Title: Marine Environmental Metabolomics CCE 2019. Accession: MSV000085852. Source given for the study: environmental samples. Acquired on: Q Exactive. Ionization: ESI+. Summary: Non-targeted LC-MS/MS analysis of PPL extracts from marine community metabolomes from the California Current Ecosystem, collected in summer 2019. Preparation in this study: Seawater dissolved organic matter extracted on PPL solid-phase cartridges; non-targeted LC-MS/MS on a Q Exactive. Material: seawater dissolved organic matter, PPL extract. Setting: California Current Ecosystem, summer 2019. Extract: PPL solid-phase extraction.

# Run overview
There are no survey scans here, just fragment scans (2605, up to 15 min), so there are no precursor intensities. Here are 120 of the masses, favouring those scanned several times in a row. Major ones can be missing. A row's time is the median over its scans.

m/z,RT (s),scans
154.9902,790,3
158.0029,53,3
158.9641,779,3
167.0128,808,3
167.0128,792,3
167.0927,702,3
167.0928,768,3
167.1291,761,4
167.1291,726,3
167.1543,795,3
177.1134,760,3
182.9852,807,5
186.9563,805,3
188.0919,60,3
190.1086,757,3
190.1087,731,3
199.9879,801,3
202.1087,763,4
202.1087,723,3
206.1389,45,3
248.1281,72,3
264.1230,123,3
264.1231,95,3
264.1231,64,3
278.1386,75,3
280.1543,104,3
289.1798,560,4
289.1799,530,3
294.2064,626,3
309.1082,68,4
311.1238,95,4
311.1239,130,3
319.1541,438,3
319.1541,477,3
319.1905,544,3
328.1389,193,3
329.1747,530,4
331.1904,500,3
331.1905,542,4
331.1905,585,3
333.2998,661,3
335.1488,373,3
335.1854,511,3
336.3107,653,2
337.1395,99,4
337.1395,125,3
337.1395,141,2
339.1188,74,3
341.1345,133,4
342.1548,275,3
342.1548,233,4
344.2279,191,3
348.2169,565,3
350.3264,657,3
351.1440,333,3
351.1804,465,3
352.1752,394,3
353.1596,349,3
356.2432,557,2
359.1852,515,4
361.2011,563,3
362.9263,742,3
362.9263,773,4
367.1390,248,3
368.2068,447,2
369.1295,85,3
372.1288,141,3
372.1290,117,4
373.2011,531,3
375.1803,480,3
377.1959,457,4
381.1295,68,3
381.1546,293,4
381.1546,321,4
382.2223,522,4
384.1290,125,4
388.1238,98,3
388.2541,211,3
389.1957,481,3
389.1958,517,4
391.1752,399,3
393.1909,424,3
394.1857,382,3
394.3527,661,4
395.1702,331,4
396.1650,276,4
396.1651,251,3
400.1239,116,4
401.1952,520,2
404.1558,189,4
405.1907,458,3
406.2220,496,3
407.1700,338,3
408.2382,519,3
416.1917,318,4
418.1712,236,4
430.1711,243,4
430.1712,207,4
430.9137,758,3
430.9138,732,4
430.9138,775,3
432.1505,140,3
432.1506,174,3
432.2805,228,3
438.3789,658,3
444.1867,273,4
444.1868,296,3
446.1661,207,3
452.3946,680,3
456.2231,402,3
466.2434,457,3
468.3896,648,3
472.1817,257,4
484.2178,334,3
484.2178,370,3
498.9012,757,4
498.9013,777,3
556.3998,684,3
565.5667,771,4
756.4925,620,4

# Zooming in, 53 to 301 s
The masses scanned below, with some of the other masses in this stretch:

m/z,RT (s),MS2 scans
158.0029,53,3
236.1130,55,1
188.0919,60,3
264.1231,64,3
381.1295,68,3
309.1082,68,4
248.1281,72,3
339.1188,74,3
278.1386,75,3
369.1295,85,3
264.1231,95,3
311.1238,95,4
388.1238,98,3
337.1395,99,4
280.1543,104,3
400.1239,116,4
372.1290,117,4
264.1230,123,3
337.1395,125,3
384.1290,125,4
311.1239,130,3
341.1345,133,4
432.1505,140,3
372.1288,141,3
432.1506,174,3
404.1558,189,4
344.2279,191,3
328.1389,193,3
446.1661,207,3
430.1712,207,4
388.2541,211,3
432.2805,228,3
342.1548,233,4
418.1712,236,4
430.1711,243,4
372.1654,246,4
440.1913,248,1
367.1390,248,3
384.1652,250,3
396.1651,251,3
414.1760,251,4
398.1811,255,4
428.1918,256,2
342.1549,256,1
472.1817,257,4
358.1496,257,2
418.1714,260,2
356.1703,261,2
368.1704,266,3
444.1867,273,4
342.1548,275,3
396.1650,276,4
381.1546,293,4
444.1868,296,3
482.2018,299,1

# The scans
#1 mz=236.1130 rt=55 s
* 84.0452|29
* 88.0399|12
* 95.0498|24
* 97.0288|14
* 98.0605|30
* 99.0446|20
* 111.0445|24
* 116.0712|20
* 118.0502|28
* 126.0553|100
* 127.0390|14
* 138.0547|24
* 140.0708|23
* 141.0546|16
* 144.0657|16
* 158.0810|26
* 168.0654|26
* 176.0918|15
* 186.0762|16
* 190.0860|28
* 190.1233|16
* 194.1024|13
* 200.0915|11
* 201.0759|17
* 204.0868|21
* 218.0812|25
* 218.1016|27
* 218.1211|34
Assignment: Likely formula C9H17NO6 ([M+H]+, ion C9H18NO6+).
Assigned peaks:
- 204.0868 C8H14NO5+
- 201.0759 C9H13O5+
- 200.0915 C9H14NO4+
- 194.1024 C7H16NO5+
- 186.0762 C8H12NO4+
- 176.0918 C7H14NO4+
- 168.0654 C8H10NO3+
- 158.0810 C7H12NO3+
- 144.0657 C6H10NO3+
- 141.0546 C7H9O3+
- 140.0708 C7H10NO2+
- 138.0547 C7H8NO2+
- 127.0390 C6H7O3+
- 126.0553 C6H8NO2+
- 118.0502 C4H8NO3+
- 116.0712 C5H10NO2+
- 111.0445 C6H7O2+
- 99.0446 C5H7O2+
- 98.0605 C5H8NO+
- 97.0288 C5H5O2+
- 95.0498 C6H7O+
- 88.0399 C3H6NO2+
- 84.0452 C4H6NO+

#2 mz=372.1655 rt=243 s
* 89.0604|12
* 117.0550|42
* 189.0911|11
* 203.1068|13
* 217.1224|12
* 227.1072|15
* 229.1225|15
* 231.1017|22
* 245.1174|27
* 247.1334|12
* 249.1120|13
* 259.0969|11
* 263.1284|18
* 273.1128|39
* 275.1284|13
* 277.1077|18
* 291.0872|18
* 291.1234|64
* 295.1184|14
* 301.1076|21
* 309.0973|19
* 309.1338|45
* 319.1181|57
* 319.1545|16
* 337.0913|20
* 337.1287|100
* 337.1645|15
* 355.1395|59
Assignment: Likely formula C17H22O8 ([M+NH4]+, ion C17H26NO8+).
Assigned peaks:
- 355.1395 C17H23O8+
- 337.1287 C17H21O7+
- 319.1181 C17H19O6+
- 309.1338 C16H21O6+
- 309.0973 C15H17O7+
- 301.1076 C17H17O5+
- 295.1184 C15H19O6+
- 291.1234 C16H19O5+
- 291.0872 C15H15O6+
- 277.1077 C15H17O5+
- 275.1284 C16H19O4+
- 273.1128 C16H17O4+
- 263.1284 C15H19O4+
- 259.0969 C15H15O4+
- 247.1334 C15H19O3+
- 245.1174 C15H17O3+
- 231.1017 C14H15O3+
- 229.1225 C15H17O2+
- 227.1072 C15H15O2+
- 217.1224 C14H17O2+
- 203.1068 C13H15O2+
- 189.0911 C12H13O2+
- 117.0550 C5H9O3+
- 89.0604 C4H9O2+

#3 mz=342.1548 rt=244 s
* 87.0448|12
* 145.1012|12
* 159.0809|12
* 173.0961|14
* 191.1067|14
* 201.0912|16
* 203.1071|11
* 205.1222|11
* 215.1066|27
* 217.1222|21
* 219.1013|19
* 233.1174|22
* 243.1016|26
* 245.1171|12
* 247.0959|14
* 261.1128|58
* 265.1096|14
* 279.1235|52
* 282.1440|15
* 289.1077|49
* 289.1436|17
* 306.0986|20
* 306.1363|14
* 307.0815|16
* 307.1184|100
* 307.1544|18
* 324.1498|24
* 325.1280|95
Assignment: Likely formula C16H20O7 ([M+NH4]+, ion C16H24NO7+).
Assigned peaks:
- 307.1184 C16H19O6+
- 289.1077 C16H17O5+
- 279.1235 C15H19O5+
- 261.1128 C15H17O4+
- 243.1016 C15H15O3+
- 233.1174 C14H17O3+
- 217.1222 C14H17O2+
- 215.1066 C14H15O2+
- 205.1222 C13H17O2+
- 203.1071 C13H15O2+
- 201.0912 C13H13O2+
- 191.1067 C12H15O2+
- 173.0961 C12H13O+
- 159.0809 C11H11O+
- 145.1012 C11H13+
- 87.0448 C4H7O2+

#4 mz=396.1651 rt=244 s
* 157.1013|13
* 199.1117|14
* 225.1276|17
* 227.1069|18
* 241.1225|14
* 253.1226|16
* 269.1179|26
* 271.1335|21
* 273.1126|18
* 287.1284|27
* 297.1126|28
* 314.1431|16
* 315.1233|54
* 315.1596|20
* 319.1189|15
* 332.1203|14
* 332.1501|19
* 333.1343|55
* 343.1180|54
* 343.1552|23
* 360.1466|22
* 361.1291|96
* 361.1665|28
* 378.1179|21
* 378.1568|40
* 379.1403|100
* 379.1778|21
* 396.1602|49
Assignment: Ion formula C19H26NO8+; adduct and structure open.
Assigned peaks:
- 379.1403 C19H23O8+
- 378.1568 C19H24NO7+
- 361.1291 C19H21O7+
- 360.1466 C19H22NO6+
- 343.1180 C19H19O6+
- 333.1343 C18H21O6+
- 332.1501 C18H22NO5+
- 319.1189 C17H19O6+
- 315.1233 C18H19O5+
- 297.1126 C18H17O4+
- 287.1284 C17H19O4+
- 273.1126 C16H17O4+
- 271.1335 C17H19O3+
- 269.1179 C17H17O3+
- 253.1226 C17H17O2+
- 241.1225 C16H17O2+
- 227.1069 C15H15O2+
- 225.1276 C16H17O+
- 199.1117 C14H15O+
- 157.1013 C12H13+

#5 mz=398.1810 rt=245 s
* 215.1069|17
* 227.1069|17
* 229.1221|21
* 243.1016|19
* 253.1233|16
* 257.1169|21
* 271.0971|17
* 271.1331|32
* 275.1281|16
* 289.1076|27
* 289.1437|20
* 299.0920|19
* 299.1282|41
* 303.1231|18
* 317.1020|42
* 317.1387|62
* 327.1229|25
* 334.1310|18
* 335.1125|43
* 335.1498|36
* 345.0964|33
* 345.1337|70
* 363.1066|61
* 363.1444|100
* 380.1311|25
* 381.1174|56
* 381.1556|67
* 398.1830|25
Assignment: Likely formula C19H24O8 ([M+NH4]+, ion C19H28NO8+).
Assigned peaks:
- 398.1830 C19H28NO8+ (precursor)
- 381.1556 C19H25O8+
- 363.1444 C19H23O7+
- 345.1337 C19H21O6+
- 335.1498 C18H23O6+
- 317.1387 C18H21O5+
- 303.1231 C17H19O5+
- 299.1282 C18H19O4+
- 299.0920 C17H15O5+
- 289.1437 C17H21O4+
- 289.1076 C16H17O5+
- 275.1281 C16H19O4+
- 271.1331 C17H19O3+
- 271.0971 C16H15O4+
- 253.1233 C17H17O2+
- 215.1069 C14H15O2+

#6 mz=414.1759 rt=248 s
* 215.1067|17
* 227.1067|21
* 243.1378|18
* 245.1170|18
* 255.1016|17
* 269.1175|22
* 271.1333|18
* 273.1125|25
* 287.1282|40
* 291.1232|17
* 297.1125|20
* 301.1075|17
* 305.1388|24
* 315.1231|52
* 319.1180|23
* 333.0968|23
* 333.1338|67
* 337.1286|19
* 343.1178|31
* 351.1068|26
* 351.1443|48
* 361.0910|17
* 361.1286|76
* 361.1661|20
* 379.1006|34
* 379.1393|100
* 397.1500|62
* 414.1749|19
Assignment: Likely formula C19H24O9 ([M+NH4]+, ion C19H28NO9+).
Assigned peaks:
- 414.1749 C19H28NO9+ (precursor)
- 397.1500 C19H25O9+
- 379.1393 C19H23O8+
- 361.1286 C19H21O7+
- 351.1443 C18H23O7+
- 337.1286 C17H21O7+
- 333.1338 C18H21O6+
- 319.1180 C17H19O6+
- 315.1231 C18H19O5+
- 305.1388 C17H21O5+
- 301.1075 C17H17O5+
- 297.1125 C18H17O4+
- 291.1232 C16H19O5+
- 287.1282 C17H19O4+
- 273.1125 C16H17O4+
- 271.1333 C17H19O3+
- 269.1175 C17H17O3+
- 255.1016 C16H15O3+
- 227.1067 C15H15O2+
- 215.1067 C14H15O2+

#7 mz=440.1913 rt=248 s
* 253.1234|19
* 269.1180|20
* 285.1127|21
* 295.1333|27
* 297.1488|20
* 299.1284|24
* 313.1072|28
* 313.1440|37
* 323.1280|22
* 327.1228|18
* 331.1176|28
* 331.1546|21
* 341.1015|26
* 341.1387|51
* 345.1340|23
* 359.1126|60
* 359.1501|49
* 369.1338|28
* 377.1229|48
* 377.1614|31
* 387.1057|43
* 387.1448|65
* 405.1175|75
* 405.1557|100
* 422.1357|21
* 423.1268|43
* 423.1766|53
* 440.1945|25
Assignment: Likely formula C21H26O9 ([M+NH4]+, ion C21H30NO9+).
Assigned peaks:
- 440.1945 C21H30NO9+ (precursor)
- 405.1557 C21H25O8+
- 387.1448 C21H23O7+
- 377.1614 C20H25O7+
- 369.1338 C21H21O6+
- 359.1501 C20H23O6+
- 345.1340 C19H21O6+
- 341.1387 C20H21O5+
- 331.1546 C19H23O5+
- 323.1280 C20H19O4+
- 313.1440 C19H21O4+
- 313.1072 C18H17O5+
- 299.1284 C18H19O4+
- 297.1488 C19H21O3+
- 295.1333 C19H19O3+

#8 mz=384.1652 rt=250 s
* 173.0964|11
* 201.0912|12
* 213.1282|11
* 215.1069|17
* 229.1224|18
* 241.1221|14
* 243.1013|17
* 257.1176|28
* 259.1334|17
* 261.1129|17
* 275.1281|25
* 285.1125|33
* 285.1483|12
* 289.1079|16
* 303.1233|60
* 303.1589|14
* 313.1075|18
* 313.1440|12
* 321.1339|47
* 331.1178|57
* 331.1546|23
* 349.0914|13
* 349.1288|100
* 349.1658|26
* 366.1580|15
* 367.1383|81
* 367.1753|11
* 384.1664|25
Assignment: Likely formula C18H22O8 ([M+NH4]+, ion C18H26NO8+).
Assigned peaks:
- 384.1664 C18H26NO8+ (precursor)
- 349.1288 C18H21O7+
- 321.1339 C17H21O6+
- 313.1075 C18H17O5+
- 303.1233 C17H19O5+
- 289.1079 C16H17O5+
- 285.1125 C17H17O4+
- 275.1281 C16H19O4+
- 261.1129 C15H17O4+
- 259.1334 C16H19O3+
- 257.1176 C16H17O3+
- 229.1224 C15H17O2+
- 215.1069 C14H15O2+
- 213.1282 C15H17O+
- 201.0912 C13H13O2+
- 173.0964 C12H13O+

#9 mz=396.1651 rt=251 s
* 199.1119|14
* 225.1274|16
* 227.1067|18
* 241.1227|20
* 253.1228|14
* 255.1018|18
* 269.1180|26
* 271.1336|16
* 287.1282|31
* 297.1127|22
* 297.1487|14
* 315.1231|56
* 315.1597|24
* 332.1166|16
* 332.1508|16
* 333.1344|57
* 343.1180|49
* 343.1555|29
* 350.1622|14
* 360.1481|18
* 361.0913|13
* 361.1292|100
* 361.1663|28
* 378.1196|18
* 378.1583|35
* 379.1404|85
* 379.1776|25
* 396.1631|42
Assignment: Ion formula C19H26NO8+; adduct and structure open.
Assigned peaks:
- 396.1631 C19H26NO8+ (precursor)
- 379.1404 C19H23O8+
- 361.1292 C19H21O7+
- 343.1180 C19H19O6+
- 333.1344 C18H21O6+
- 332.1508 C18H22NO5+
- 315.1231 C18H19O5+
- 297.1127 C18H17O4+
- 287.1282 C17H19O4+
- 271.1336 C17H19O3+
- 269.1180 C17H17O3+
- 255.1018 C16H15O3+
- 253.1228 C17H17O2+
- 241.1227 C16H17O2+
- 227.1067 C15H15O2+
- 225.1274 C16H17O+
- 199.1119 C14H15O+

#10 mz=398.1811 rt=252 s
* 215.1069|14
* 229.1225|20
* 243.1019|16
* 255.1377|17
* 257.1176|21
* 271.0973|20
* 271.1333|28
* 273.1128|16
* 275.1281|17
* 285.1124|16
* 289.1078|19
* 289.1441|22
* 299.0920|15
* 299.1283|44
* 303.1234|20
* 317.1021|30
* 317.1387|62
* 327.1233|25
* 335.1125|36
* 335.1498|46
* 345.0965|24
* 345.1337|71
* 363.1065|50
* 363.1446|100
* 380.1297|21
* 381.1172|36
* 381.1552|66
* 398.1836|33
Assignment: Likely formula C19H24O8 ([M+NH4]+, ion C19H28NO8+).
Assigned peaks:
- 398.1836 C19H28NO8+ (precursor)
- 381.1552 C19H25O8+
- 363.1446 C19H23O7+
- 345.1337 C19H21O6+
- 335.1498 C18H23O6+
- 327.1233 C19H19O5+
- 317.1387 C18H21O5+
- 303.1234 C17H19O5+
- 299.1283 C18H19O4+
- 299.0920 C17H15O5+
- 289.1441 C17H21O4+
- 289.1078 C16H17O5+
- 285.1124 C17H17O4+
- 275.1281 C16H19O4+
- 273.1128 C16H17O4+
- 271.1333 C17H19O3+
- 271.0973 C16H15O4+
- 257.1176 C16H17O3+
- 229.1225 C15H17O2+
- 215.1069 C14H15O2+

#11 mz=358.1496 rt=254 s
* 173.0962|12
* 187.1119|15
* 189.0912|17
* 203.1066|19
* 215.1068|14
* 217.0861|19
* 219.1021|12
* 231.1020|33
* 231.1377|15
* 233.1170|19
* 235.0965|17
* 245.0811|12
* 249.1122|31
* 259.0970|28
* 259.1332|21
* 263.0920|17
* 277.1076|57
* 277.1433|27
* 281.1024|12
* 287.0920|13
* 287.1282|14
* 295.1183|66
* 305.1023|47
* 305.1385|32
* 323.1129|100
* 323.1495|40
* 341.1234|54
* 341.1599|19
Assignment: Likely formula C16H20O8 ([M+NH4]+, ion C16H24NO8+).
Assigned peaks:
- 341.1234 C16H21O8+
- 323.1129 C16H19O7+
- 305.1023 C16H17O6+
- 295.1183 C15H19O6+
- 287.0920 C16H15O5+
- 281.1024 C14H17O6+
- 277.1076 C15H17O5+
- 263.0920 C14H15O5+
- 259.0970 C15H15O4+
- 249.1122 C14H17O4+
- 245.0811 C14H13O4+
- 235.0965 C13H15O4+
- 231.1020 C14H15O3+
- 219.1021 C13H15O3+
- 217.0861 C13H13O3+
- 215.1068 C14H15O2+
- 203.1066 C13H15O2+
- 189.0912 C12H13O2+
- 187.1119 C13H15O+
- 173.0962 C12H13O+

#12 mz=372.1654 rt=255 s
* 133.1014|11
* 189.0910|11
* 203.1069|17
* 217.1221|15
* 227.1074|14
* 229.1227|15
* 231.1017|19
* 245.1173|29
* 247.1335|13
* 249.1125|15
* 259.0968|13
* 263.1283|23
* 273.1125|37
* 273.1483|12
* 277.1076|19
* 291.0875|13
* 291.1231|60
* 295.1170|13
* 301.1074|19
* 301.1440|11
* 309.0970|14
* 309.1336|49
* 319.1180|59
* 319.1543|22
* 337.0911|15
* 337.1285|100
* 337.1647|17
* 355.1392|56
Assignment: Likely formula C17H22O8 ([M+NH4]+, ion C17H26NO8+).
Assigned peaks:
- 355.1392 C17H23O8+
- 337.1285 C17H21O7+
- 319.1180 C17H19O6+
- 309.1336 C16H21O6+
- 301.1074 C17H17O5+
- 291.1231 C16H19O5+
- 291.0875 C15H15O6+
- 277.1076 C15H17O5+
- 273.1125 C16H17O4+
- 263.1283 C15H19O4+
- 259.0968 C15H15O4+
- 249.1125 C14H17O4+
- 247.1335 C15H19O3+
- 245.1173 C15H17O3+
- 231.1017 C14H15O3+
- 229.1227 C15H17O2+
- 227.1074 C15H15O2+
- 203.1069 C13H15O2+
- 189.0910 C12H13O2+
- 133.1014 C10H13+

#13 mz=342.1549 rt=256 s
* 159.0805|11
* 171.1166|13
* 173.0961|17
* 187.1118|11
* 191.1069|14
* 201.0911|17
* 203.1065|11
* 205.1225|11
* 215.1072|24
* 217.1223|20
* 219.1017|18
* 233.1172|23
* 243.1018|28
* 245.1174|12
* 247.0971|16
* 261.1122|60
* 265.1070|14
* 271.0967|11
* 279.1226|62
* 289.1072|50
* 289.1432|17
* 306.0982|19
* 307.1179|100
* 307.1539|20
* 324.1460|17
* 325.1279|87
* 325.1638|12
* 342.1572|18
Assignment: Likely formula C16H20O7 ([M+NH4]+, ion C16H24NO7+).
Assigned peaks:
- 342.1572 C16H24NO7+ (precursor)
- 324.1460 C16H22NO6+
- 307.1179 C16H19O6+
- 289.1072 C16H17O5+
- 271.0967 C16H15O4+
- 261.1122 C15H17O4+
- 247.0971 C14H15O4+
- 245.1174 C15H17O3+
- 243.1018 C15H15O3+
- 233.1172 C14H17O3+
- 219.1017 C13H15O3+
- 217.1223 C14H17O2+
- 215.1072 C14H15O2+
- 205.1225 C13H17O2+
- 203.1065 C13H15O2+
- 201.0911 C13H13O2+
- 191.1069 C12H15O2+
- 187.1118 C13H15O+
- 173.0961 C12H13O+
- 171.1166 C13H15+
- 159.0805 C11H11O+

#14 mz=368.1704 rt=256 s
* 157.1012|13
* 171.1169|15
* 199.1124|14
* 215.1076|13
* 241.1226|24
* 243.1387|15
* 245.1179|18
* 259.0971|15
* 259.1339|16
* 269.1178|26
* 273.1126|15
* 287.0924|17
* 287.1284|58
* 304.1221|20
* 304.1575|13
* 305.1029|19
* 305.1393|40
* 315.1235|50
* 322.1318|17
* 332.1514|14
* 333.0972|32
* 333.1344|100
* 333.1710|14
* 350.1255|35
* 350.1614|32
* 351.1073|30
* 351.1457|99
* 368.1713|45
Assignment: Ion formula C18H26NO7+; adduct and structure open.
Assigned peaks:
- 368.1713 C18H26NO7+ (precursor)
- 351.1457 C18H23O7+
- 350.1614 C18H24NO6+
- 333.1344 C18H21O6+
- 332.1514 C18H22NO5+
- 315.1235 C18H19O5+
- 305.1393 C17H21O5+
- 305.1029 C16H17O6+
- 287.1284 C17H19O4+
- 287.0924 C16H15O5+
- 273.1126 C16H17O4+
- 269.1178 C17H17O3+
- 259.1339 C16H19O3+
- 259.0971 C15H15O4+
- 245.1179 C15H17O3+
- 243.1387 C16H19O2+
- 241.1226 C16H17O2+
- 215.1076 C14H15O2+
- 199.1124 C14H15O+
- 171.1169 C13H15+
- 157.1012 C12H13+

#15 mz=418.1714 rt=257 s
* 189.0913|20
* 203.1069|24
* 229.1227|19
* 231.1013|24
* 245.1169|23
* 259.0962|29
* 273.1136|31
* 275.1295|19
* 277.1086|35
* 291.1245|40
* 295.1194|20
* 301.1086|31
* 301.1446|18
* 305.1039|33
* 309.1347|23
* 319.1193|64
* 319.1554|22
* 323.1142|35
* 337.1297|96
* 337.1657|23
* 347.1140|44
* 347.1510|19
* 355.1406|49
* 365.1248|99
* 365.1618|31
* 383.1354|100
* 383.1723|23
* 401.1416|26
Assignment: Likely formula C18H24O10 ([M+NH4]+, ion C18H28NO10+).
Assigned peaks:
- 383.1354 C18H23O9+
- 365.1248 C18H21O8+
- 355.1406 C17H23O8+
- 347.1140 C18H19O7+
- 337.1297 C17H21O7+
- 323.1142 C16H19O7+
- 319.1193 C17H19O6+
- 309.1347 C16H21O6+
- 305.1039 C16H17O6+
- 301.1086 C17H17O5+
- 295.1194 C15H19O6+
- 291.1245 C16H19O5+
- 277.1086 C15H17O5+
- 275.1295 C16H19O4+
- 273.1136 C16H17O4+
- 229.1227 C15H17O2+
- 203.1069 C13H15O2+
- 189.0913 C12H13O2+

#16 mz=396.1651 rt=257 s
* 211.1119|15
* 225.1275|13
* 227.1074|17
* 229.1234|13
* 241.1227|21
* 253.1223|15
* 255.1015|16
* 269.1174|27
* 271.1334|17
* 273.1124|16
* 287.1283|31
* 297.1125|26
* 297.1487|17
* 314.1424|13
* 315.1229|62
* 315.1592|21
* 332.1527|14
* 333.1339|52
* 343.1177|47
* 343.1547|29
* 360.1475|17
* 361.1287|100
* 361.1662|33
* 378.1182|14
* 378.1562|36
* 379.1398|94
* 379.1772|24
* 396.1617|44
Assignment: Ion formula C19H26NO8+; adduct and structure open.
Assigned peaks:
- 379.1398 C19H23O8+
- 378.1562 C19H24NO7+
- 361.1287 C19H21O7+
- 333.1339 C18H21O6+
- 315.1229 C18H19O5+
- 297.1125 C18H17O4+
- 287.1283 C17H19O4+
- 273.1124 C16H17O4+
- 271.1334 C17H19O3+
- 269.1174 C17H17O3+
- 253.1223 C17H17O2+
- 241.1227 C16H17O2+
- 229.1234 C15H17O2+
- 227.1074 C15H15O2+
- 225.1275 C16H17O+
- 211.1119 C15H15O+

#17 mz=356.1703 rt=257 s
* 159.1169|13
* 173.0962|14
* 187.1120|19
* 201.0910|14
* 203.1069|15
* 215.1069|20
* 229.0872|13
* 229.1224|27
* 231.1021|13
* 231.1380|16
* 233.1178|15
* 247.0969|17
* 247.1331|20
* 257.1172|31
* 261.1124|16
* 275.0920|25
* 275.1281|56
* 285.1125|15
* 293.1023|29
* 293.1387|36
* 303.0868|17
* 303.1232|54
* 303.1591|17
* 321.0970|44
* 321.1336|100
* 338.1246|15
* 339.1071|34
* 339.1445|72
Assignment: Ion formula C17H26NO7+; adduct and structure open.
Assigned peaks:
- 339.1445 C17H23O7+
- 321.1336 C17H21O6+
- 303.1232 C17H19O5+
- 293.1387 C16H21O5+
- 293.1023 C15H17O6+
- 285.1125 C17H17O4+
- 275.1281 C16H19O4+
- 275.0920 C15H15O5+
- 261.1124 C15H17O4+
- 257.1172 C16H17O3+
- 247.1331 C15H19O3+
- 247.0969 C14H15O4+
- 233.1178 C14H17O3+
- 231.1380 C15H19O2+
- 231.1021 C14H15O3+
- 229.1224 C15H17O2+
- 229.0872 C14H13O3+
- 215.1069 C14H15O2+
- 203.1069 C13H15O2+
- 187.1120 C13H15O+
- 173.0962 C12H13O+
- 159.1169 C12H15+

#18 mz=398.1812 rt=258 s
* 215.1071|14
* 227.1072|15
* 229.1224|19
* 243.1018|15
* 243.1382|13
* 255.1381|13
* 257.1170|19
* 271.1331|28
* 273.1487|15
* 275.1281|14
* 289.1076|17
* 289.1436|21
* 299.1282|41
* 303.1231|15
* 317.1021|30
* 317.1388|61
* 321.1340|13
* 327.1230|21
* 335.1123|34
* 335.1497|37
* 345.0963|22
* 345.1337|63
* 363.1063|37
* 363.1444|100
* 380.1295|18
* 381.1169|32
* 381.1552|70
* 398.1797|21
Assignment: Likely formula C19H24O8 ([M+NH4]+, ion C19H28NO8+).
Assigned peaks:
- 398.1797 C19H28NO8+ (precursor)
- 381.1552 C19H25O8+
- 363.1444 C19H23O7+
- 345.1337 C19H21O6+
- 335.1497 C18H23O6+
- 327.1230 C19H19O5+
- 321.1340 C17H21O6+
- 317.1388 C18H21O5+
- 303.1231 C17H19O5+
- 299.1282 C18H19O4+
- 289.1436 C17H21O4+
- 289.1076 C16H17O5+
- 275.1281 C16H19O4+
- 273.1487 C17H21O3+
- 271.1331 C17H19O3+
- 255.1381 C17H19O2+
- 243.1382 C16H19O2+
- 229.1224 C15H17O2+
- 215.1071 C14H15O2+

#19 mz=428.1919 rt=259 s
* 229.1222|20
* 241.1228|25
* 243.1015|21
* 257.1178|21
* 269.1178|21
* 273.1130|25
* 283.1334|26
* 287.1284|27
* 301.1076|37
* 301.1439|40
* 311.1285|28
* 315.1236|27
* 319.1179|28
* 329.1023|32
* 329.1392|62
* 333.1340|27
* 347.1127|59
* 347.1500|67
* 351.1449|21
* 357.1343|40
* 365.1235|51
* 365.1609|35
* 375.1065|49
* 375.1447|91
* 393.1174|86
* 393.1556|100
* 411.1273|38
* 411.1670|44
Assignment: Likely formula C20H26O9 ([M+NH4]+, ion C20H30NO9+).
Assigned peaks:
- 411.1670 C20H27O9+
- 393.1556 C20H25O8+
- 375.1447 C20H23O7+
- 365.1609 C19H25O7+
- 365.1235 C18H21O8+
- 357.1343 C20H21O6+
- 351.1449 C18H23O7+
- 347.1500 C19H23O6+
- 333.1340 C18H21O6+
- 329.1392 C19H21O5+
- 329.1023 C18H17O6+
- 319.1179 C17H19O6+
- 315.1236 C18H19O5+
- 311.1285 C19H19O4+
- 301.1439 C18H21O4+
- 301.1076 C17H17O5+
- 287.1284 C17H19O4+
- 283.1334 C18H19O3+
- 269.1178 C17H17O3+
- 229.1222 C15H17O2+

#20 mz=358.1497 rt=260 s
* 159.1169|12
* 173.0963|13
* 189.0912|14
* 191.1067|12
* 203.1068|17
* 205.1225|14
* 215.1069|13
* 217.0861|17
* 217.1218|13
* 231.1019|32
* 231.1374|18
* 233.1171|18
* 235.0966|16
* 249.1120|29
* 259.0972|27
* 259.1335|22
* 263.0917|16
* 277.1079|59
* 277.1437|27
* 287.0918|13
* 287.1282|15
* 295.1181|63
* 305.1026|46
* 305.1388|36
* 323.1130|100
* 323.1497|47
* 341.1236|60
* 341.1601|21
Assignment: Likely formula C16H20O8 ([M+NH4]+, ion C16H24NO8+).
Assigned peaks:
- 341.1236 C16H21O8+
- 323.1130 C16H19O7+
- 305.1026 C16H17O6+
- 295.1181 C15H19O6+
- 287.0918 C16H15O5+
- 277.1079 C15H17O5+
- 263.0917 C14H15O5+
- 259.0972 C15H15O4+
- 235.0966 C13H15O4+
- 233.1171 C14H17O3+
- 231.1019 C14H15O3+
- 217.0861 C13H13O3+
- 215.1069 C14H15O2+
- 205.1225 C13H17O2+
- 203.1068 C13H15O2+
- 191.1067 C12H15O2+
- 189.0912 C12H13O2+
- 173.0963 C12H13O+
- 159.1169 C12H15+

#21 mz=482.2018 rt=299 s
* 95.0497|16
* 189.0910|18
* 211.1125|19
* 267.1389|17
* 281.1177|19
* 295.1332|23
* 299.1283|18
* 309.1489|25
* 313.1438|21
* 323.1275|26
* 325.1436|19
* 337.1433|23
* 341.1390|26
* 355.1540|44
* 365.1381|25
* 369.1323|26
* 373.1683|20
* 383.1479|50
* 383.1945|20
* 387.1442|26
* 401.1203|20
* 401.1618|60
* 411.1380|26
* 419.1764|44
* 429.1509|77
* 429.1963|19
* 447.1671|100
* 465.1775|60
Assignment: Likely formula C23H28O10 ([M+NH4]+, ion C23H32NO10+).
Assigned peaks:
- 465.1775 C23H29O10+
- 447.1671 C23H27O9+
- 401.1618 C22H25O7+
- 387.1442 C21H23O7+
- 383.1945 C19H29NO7+•
- 341.1390 C20H21O5+
- 313.1438 C19H21O4+
- 309.1489 C20H21O3+
- 299.1283 C18H19O4+
- 267.1389 C18H19O2+
- 211.1125 C15H15O+
- 189.0910 C12H13O2+
- 95.0497 C6H7O+

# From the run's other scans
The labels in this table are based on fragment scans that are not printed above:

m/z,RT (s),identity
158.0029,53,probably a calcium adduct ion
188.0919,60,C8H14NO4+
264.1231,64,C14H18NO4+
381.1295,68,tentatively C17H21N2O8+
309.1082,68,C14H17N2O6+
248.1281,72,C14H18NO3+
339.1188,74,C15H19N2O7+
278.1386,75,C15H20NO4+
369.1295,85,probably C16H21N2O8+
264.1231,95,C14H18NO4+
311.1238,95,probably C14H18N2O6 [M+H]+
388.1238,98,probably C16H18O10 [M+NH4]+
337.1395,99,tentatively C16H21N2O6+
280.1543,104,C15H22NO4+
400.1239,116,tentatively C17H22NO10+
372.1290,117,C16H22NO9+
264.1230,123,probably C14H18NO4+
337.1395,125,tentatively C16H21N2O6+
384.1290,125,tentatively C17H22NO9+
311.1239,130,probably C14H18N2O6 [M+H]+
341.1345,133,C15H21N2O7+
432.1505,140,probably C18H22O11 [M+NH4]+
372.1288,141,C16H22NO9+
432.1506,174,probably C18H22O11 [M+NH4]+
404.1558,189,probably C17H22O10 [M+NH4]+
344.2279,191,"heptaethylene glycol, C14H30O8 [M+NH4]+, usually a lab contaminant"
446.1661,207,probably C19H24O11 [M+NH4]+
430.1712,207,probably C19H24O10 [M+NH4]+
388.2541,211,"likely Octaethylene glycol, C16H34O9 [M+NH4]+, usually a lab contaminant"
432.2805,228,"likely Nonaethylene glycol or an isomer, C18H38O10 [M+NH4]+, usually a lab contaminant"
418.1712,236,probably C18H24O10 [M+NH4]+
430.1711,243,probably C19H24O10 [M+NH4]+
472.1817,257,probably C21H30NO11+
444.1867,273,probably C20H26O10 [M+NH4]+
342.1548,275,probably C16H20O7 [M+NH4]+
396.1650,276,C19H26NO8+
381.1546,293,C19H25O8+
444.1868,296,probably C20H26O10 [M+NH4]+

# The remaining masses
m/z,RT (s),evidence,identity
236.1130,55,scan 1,probably C9H17NO6 [M+H]+
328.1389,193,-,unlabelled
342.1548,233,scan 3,probably C16H20O7 [M+NH4]+
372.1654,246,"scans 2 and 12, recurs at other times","probably C17H22O8 [M+NH4]+ (perhaps background, or a peak's tail)"
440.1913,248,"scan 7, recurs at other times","probably C21H26O9 [M+NH4]+ (perhaps background, or a peak's tail)"
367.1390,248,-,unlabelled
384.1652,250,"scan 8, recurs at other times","probably C18H22O8 [M+NH4]+ (perhaps background, or a peak's tail)"
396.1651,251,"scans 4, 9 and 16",C19H26NO8+
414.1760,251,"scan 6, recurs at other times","probably C19H24O9 [M+NH4]+ (perhaps background, or a peak's tail)"
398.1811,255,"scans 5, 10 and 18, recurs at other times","probably C19H24O8 [M+NH4]+ (perhaps background, or a peak's tail)"
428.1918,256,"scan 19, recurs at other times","probably C20H26O9 [M+NH4]+ (perhaps background, or a peak's tail)"
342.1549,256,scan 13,probably C16H20O7 [M+NH4]+
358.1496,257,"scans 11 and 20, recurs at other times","probably C16H20O8 [M+NH4]+ (perhaps background, or a peak's tail)"
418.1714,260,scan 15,probably C18H24O10 [M+NH4]+
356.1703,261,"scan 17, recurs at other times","C17H26NO7+ (perhaps background, or a peak's tail)"
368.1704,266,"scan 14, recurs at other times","C18H26NO7+ (perhaps background, or a peak's tail)"
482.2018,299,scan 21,probably C23H28O10 [M+NH4]+